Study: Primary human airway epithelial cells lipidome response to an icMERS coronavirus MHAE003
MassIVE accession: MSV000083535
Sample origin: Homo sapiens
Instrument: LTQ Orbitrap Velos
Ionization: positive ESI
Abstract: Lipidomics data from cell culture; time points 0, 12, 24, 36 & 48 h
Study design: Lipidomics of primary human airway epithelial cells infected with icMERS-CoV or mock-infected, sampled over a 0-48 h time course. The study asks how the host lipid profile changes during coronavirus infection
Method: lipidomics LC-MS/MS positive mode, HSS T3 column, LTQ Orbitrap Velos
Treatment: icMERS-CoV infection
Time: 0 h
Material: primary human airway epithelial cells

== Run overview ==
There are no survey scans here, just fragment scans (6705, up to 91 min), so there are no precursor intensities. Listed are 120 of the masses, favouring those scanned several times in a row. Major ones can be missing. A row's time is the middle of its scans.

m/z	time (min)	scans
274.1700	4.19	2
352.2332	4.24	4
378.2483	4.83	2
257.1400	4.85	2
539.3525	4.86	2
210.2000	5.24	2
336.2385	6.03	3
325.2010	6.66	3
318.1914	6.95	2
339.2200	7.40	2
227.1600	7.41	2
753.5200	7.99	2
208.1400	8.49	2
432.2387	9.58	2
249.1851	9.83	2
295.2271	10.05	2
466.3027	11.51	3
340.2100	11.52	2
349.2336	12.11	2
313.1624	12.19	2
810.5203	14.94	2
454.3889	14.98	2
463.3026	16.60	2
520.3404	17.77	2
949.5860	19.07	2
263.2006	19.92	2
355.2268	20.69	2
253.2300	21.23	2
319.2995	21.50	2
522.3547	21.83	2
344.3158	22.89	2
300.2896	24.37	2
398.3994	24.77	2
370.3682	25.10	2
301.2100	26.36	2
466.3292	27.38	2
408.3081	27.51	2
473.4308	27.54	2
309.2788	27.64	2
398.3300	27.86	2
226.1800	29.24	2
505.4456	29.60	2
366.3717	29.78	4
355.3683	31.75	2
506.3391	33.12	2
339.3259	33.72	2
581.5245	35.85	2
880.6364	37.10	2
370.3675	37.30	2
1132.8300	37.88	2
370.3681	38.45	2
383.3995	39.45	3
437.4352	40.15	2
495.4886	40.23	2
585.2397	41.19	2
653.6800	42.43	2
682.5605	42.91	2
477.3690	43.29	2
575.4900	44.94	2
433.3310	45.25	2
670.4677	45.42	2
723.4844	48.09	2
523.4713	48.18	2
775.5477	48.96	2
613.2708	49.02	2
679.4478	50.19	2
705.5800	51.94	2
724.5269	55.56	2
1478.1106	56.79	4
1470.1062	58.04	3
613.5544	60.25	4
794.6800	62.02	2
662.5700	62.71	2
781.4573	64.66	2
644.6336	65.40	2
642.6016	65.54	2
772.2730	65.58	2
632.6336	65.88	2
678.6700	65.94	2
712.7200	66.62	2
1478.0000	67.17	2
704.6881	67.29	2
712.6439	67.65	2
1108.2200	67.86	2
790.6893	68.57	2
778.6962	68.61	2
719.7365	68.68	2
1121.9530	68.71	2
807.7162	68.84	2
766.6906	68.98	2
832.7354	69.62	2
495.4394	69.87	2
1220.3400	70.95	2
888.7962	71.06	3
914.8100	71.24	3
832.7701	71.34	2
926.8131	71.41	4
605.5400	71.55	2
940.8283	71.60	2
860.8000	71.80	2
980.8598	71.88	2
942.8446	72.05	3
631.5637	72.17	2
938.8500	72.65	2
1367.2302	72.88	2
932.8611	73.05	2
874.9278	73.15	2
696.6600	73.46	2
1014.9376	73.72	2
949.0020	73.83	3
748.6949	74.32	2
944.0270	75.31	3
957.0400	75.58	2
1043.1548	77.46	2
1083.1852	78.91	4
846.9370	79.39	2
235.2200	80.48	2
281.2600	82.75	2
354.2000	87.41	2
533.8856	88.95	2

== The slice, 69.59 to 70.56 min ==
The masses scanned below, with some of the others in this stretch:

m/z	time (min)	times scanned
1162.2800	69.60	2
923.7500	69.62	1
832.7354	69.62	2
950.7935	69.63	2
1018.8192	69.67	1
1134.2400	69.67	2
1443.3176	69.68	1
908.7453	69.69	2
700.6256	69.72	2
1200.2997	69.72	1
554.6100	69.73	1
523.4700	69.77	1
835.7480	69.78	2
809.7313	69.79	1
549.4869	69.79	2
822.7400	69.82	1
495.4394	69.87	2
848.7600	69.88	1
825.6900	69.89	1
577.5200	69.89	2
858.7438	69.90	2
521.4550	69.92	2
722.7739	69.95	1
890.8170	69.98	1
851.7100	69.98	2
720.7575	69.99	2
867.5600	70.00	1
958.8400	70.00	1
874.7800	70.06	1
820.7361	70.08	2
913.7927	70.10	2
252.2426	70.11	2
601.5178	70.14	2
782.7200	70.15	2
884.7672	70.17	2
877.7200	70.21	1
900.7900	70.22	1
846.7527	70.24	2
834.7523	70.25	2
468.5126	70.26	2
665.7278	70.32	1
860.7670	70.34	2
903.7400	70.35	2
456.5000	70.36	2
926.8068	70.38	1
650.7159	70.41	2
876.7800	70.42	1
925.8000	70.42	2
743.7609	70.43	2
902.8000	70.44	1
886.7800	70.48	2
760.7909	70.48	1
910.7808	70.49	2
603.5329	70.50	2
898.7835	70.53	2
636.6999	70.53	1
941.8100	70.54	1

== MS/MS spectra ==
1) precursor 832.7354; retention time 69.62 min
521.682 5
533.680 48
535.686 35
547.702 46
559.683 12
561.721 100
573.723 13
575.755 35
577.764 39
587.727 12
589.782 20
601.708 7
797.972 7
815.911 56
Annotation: The ion is C52H98NO6+. A better scan would help confirm this. Some main peaks are unassigned, so the spectrum may be mixed.

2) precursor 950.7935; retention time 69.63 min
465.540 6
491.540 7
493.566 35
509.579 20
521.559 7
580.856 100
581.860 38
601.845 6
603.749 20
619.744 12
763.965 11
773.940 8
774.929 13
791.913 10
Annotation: Tentative composition C57H108NO9+. A better scan would help confirm this. Some main peaks are unassigned, so the spectrum may be mixed.

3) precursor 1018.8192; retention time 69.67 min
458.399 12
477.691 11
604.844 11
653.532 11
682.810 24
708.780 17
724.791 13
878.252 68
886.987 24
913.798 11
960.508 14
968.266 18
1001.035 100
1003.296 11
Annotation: Tentative composition C61H113NO8P+.

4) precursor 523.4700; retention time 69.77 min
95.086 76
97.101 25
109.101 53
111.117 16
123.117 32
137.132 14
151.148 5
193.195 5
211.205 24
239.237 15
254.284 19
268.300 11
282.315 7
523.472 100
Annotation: Tentative composition C33H63O4+.
Peak assignments:
  95.086 = C7H11+
  97.101 = C7H13+
  109.101 = C8H13+
  111.117 = C8H15+
  123.117 = C9H15+
  137.132 = C10H17+
  151.148 = C11H19+
  193.195 = C14H25+
  211.205 = C14H27O+
  239.237 = C16H31O+
  523.472 = C33H63O4+ (precursor)

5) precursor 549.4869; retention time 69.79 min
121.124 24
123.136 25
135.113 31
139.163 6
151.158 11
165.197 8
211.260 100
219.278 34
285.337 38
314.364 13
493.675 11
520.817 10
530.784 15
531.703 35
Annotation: Tentative composition C35H65O4+.

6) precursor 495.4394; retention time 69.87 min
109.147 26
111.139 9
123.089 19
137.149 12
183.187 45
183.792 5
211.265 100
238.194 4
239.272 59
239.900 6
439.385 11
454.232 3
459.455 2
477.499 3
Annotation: The ion is C31H59O4+. A better scan would help confirm this.

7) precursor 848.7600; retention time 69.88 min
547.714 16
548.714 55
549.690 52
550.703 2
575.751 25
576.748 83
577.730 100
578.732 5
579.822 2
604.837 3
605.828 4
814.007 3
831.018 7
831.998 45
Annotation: Tentative composition C53H100NO6+. What was isolated is the M+2 isotope of that ion.

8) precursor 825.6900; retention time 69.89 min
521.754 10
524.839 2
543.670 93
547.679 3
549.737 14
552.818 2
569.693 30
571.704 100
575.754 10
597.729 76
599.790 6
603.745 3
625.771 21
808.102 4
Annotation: The ion is C51H94NaO6+. A better scan would help confirm this.

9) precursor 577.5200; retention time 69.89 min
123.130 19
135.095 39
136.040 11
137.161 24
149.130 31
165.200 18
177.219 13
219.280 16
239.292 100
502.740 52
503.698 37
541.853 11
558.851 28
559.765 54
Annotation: The ion is C37H69O4+. A better scan would help confirm this.

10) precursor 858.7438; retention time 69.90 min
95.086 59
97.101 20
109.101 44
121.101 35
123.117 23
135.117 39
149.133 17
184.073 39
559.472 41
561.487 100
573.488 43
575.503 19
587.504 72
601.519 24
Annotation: Low-mass fragments fit 149.133 C11H17+, 135.117 C10H15+, 123.117 C9H15+, 121.101 C9H13+, 109.101 C8H13+, 97.101 C7H13+, 95.086 C7H11+.

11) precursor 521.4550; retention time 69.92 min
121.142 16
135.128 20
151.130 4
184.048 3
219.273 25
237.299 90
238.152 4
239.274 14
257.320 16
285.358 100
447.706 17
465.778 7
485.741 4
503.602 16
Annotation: The ion is C33H61O4+. A better scan would help confirm this.

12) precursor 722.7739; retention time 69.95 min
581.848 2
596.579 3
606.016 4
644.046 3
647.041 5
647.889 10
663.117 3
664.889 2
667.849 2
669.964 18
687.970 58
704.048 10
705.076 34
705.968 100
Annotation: Tentative composition C48H100NO2+. A better scan would help confirm this. Some main peaks are unassigned, so the spectrum may be mixed.

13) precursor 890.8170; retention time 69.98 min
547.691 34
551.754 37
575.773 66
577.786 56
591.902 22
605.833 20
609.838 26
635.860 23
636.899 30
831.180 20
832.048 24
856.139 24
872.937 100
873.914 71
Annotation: Tentative composition C56H108NO6+.

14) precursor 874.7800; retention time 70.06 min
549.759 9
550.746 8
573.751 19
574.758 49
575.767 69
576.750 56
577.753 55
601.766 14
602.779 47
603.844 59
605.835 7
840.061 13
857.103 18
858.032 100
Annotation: The ion is C55H104NO6+. A better scan would help confirm this.

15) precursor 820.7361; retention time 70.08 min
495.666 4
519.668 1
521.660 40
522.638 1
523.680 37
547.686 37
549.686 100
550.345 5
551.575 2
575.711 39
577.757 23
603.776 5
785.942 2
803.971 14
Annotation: The ion is C51H98NO6+. A better scan would help confirm this.

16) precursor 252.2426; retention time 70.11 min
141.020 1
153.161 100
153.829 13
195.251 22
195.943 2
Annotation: The ion is C15H30N3+. A better scan would help confirm this. Some main peaks are unassigned, so the spectrum may be mixed.

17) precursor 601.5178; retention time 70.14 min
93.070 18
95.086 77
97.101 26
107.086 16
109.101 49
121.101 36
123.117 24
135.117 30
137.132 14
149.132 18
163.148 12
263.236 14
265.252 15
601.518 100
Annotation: Ion C39H69O4+, likely [M+H-H2O]+ of C39H70O5; structure open. (p = 0.85).
Peak assignments:
  93.070 = C7H9+
  95.086 = C7H11+
  97.101 = C7H13+
  107.086 = C8H11+
  109.101 = C8H13+
  121.101 = C9H13+
  123.117 = C9H15+
  135.117 = C10H15+
  137.132 = C10H17+
  149.132 = C11H17+
  163.148 = C12H19+
  263.236 = C18H31O+
  265.252 = C18H33O+
  601.518 = C39H69O4+ (precursor)

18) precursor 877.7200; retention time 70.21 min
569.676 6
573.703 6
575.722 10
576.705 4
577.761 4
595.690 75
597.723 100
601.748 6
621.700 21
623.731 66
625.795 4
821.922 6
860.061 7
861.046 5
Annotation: The ion is C55H98NaO6+. A better scan would help confirm this.

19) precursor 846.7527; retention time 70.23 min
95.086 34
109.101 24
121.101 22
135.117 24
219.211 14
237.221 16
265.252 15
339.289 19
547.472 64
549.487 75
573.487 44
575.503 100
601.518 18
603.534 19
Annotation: Lipid: TG 50:3 (C53H96O6, [M+NH4]+).
Peak assignments:
  95.086 = C7H11+
  109.101 = C8H13+
  121.101 = C9H13+
  135.117 = C10H15+
  219.211 = C16H27+
  237.221 = C16H29O+
  265.252 = C18H33O+
  339.289 = C21H39O3+
  547.472 = C35H63O4+
  549.487 = C35H65O4+
  573.487 = C37H65O4+
  575.503 = C37H67O4+
  601.518 = C39H69O4+
  603.534 = C39H71O4+

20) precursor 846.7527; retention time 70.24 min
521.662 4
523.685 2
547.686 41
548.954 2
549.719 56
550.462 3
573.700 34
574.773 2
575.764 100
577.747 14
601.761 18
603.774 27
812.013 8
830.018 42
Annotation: Tentative composition C53H100NO6+. Some main peaks are unassigned, so the spectrum may be mixed.

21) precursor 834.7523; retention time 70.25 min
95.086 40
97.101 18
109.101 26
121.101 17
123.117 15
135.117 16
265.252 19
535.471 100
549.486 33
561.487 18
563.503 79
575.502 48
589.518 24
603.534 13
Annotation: Level 3: TG 49:2 | C52H96O6 | [M+NH4]+.
Peak assignments:
  95.086 = C7H11+
  97.101 = C7H13+
  109.101 = C8H13+
  121.101 = C9H13+
  123.117 = C9H15+
  135.117 = C10H15+
  265.252 = C18H33O+
  535.471 = C34H63O4+
  549.486 = C35H65O4+
  561.487 = C36H65O4+
  563.503 = C36H67O4+
  575.502 = C37H67O4+
  589.518 = C38H69O4+
  603.534 = C39H71O4+

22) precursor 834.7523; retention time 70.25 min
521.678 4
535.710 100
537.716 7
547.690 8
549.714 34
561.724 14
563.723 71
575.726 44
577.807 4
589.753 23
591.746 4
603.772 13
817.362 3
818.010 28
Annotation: The ion is C52H100NO6+. A better scan would help confirm this.

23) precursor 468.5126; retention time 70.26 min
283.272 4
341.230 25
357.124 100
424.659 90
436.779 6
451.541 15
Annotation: The ion is C31H66NO+. A better scan would help confirm this.

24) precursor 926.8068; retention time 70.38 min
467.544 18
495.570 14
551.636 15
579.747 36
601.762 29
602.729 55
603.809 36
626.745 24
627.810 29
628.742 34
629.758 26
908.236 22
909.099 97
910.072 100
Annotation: Tentative composition C59H106NO6+. What was isolated is the M+2 isotope of that ion.

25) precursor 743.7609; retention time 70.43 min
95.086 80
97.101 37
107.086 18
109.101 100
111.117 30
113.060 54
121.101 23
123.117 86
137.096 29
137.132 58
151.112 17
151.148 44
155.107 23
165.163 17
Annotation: Candidate ion formulas, none certain: C51H99O2+ 0.77. The first would be C51H98O2 as [M+H]+. If C51H99O2+: assigned ions: 165.163 C12H21+, 155.107 C9H15O2+, 151.148 C11H19+, 151.112 C10H15O+, 137.132 C10H17+, 137.096 C9H13O+, 123.117 C9H15+, 121.101 C9H13+, 113.060 C6H9O2+, 111.117 C8H15+, 109.101 C8H13+, 107.086 C8H11+, 97.101 C7H13+, 95.086 C7H11+.

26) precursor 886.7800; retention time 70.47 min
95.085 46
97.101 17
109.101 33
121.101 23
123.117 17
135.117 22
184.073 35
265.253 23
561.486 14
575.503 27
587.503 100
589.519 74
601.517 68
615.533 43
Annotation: Lipid: TG 53:4 (C56H100O6, [M+NH4]+).
Peak assignments:
  95.085 = C7H11+
  97.101 = C7H13+
  109.101 = C8H13+
  121.101 = C9H13+
  123.117 = C9H15+
  135.117 = C10H15+
  265.253 = C18H33O+
  561.486 = C36H65O4+
  575.503 = C37H67O4+
  587.503 = C38H67O4+
  589.519 = C38H69O4+
  601.517 = C39H69O4+
  615.533 = C40H71O4+

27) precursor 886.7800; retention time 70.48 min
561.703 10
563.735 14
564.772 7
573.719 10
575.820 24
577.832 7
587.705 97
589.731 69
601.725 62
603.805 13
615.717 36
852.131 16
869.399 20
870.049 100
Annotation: The ion is C56H104NO6+. A better scan would help confirm this.

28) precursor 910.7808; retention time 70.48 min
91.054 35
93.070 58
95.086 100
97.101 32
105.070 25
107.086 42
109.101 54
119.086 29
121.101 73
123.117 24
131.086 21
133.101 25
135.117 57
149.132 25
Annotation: Ion C58H104NO6+, likely [M+NH4]+ of C58H100O6; structure open. (p = 0.98). Class: Glycerolipids.
Peak assignments:
  91.054 = C7H7+
  93.070 = C7H9+
  95.086 = C7H11+
  97.101 = C7H13+
  105.070 = C8H9+
  107.086 = C8H11+
  109.101 = C8H13+
  119.086 = C9H11+
  121.101 = C9H13+
  123.117 = C9H15+
  131.086 = C10H11+
  133.101 = C10H13+
  135.117 = C10H15+
  149.132 = C11H17+

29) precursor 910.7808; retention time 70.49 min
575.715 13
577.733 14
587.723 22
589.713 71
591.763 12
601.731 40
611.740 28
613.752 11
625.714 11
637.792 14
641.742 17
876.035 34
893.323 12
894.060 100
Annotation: Tentative composition C58H104NO6+. A better scan would help confirm this.

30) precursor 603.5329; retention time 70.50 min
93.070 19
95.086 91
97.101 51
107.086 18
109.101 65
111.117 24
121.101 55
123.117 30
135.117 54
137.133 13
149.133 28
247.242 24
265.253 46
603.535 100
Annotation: The ion is C39H71O4+. (p = 1.00). Class: Glycerolipids.
Peak assignments:
  93.070 = C7H9+
  95.086 = C7H11+
  97.101 = C7H13+
  107.086 = C8H11+
  109.101 = C8H13+
  111.117 = C8H15+
  121.101 = C9H13+
  123.117 = C9H15+
  135.117 = C10H15+
  137.133 = C10H17+
  149.133 = C11H17+
  247.242 = C18H31+
  265.253 = C18H33O+
  603.535 = C39H71O4+ (precursor)

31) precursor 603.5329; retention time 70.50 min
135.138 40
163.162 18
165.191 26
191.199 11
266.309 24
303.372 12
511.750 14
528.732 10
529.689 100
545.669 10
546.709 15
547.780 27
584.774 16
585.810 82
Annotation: The ion is C39H71O4+. A better scan would help confirm this.

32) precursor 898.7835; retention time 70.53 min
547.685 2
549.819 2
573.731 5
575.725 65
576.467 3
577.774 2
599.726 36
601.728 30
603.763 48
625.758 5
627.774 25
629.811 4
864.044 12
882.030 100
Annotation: Tentative composition C57H104NO6+. A better scan would help confirm this.

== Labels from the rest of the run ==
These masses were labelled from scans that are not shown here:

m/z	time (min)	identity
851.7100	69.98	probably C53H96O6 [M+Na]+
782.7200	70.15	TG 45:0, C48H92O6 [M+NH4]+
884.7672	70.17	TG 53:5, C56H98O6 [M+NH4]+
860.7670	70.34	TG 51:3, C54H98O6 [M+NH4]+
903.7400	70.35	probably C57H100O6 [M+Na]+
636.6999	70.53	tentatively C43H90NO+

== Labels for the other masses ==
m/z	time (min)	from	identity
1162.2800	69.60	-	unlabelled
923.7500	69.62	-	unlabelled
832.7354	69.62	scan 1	probably C52H98NO6+ (the spectrum may be mixed)
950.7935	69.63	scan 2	tentatively C57H108NO9+ (the spectrum may be mixed)
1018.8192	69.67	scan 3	tentatively C61H113NO8P+
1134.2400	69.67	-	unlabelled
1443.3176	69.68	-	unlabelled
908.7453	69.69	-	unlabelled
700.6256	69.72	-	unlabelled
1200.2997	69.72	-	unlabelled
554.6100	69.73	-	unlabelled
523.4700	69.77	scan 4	tentatively C33H63O4+
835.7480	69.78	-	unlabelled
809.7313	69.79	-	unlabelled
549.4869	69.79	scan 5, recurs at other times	tentatively C35H65O4+ (perhaps background, or a peak's tail)
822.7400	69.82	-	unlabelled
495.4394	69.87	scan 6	probably C31H59O4+
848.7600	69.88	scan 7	perhaps an isotope peak of C53H100NO6+
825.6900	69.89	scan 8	probably C51H94NaO6+
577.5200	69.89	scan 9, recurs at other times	probably C37H69O4+ (perhaps background, or a peak's tail)
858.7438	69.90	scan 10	unlabelled
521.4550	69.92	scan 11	probably C33H61O4+
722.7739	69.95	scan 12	tentatively C48H100NO2+ (the spectrum may be mixed)
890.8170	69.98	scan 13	tentatively C56H108NO6+
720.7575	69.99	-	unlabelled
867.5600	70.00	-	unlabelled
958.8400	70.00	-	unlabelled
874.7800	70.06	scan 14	probably C55H104NO6+
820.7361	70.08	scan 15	probably C51H98NO6+
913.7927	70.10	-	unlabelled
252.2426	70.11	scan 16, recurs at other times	probably C15H30N3+ (the spectrum may be mixed) (perhaps background, or a peak's tail)
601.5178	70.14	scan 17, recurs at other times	probably C39H70O5 [M+H-H2O]+ (perhaps background, or a peak's tail)
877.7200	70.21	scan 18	probably C55H98NaO6+
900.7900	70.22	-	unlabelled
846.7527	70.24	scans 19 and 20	TG 50:3, C53H96O6 [M+NH4]+
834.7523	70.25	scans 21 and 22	TG 49:2, C52H96O6 [M+NH4]+
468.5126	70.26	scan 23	probably C31H66NO+
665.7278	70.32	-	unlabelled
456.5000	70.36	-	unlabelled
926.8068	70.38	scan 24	perhaps an isotope peak of C59H106NO6+
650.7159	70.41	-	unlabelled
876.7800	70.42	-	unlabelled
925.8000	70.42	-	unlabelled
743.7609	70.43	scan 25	unlabelled
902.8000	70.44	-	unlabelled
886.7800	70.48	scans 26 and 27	TG 53:4, C56H100O6 [M+NH4]+
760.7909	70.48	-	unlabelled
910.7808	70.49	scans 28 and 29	probably C58H100O6 [M+NH4]+
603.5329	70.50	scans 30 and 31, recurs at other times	C39H71O4+ (perhaps background, or a peak's tail)
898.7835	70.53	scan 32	tentatively C57H104NO6+
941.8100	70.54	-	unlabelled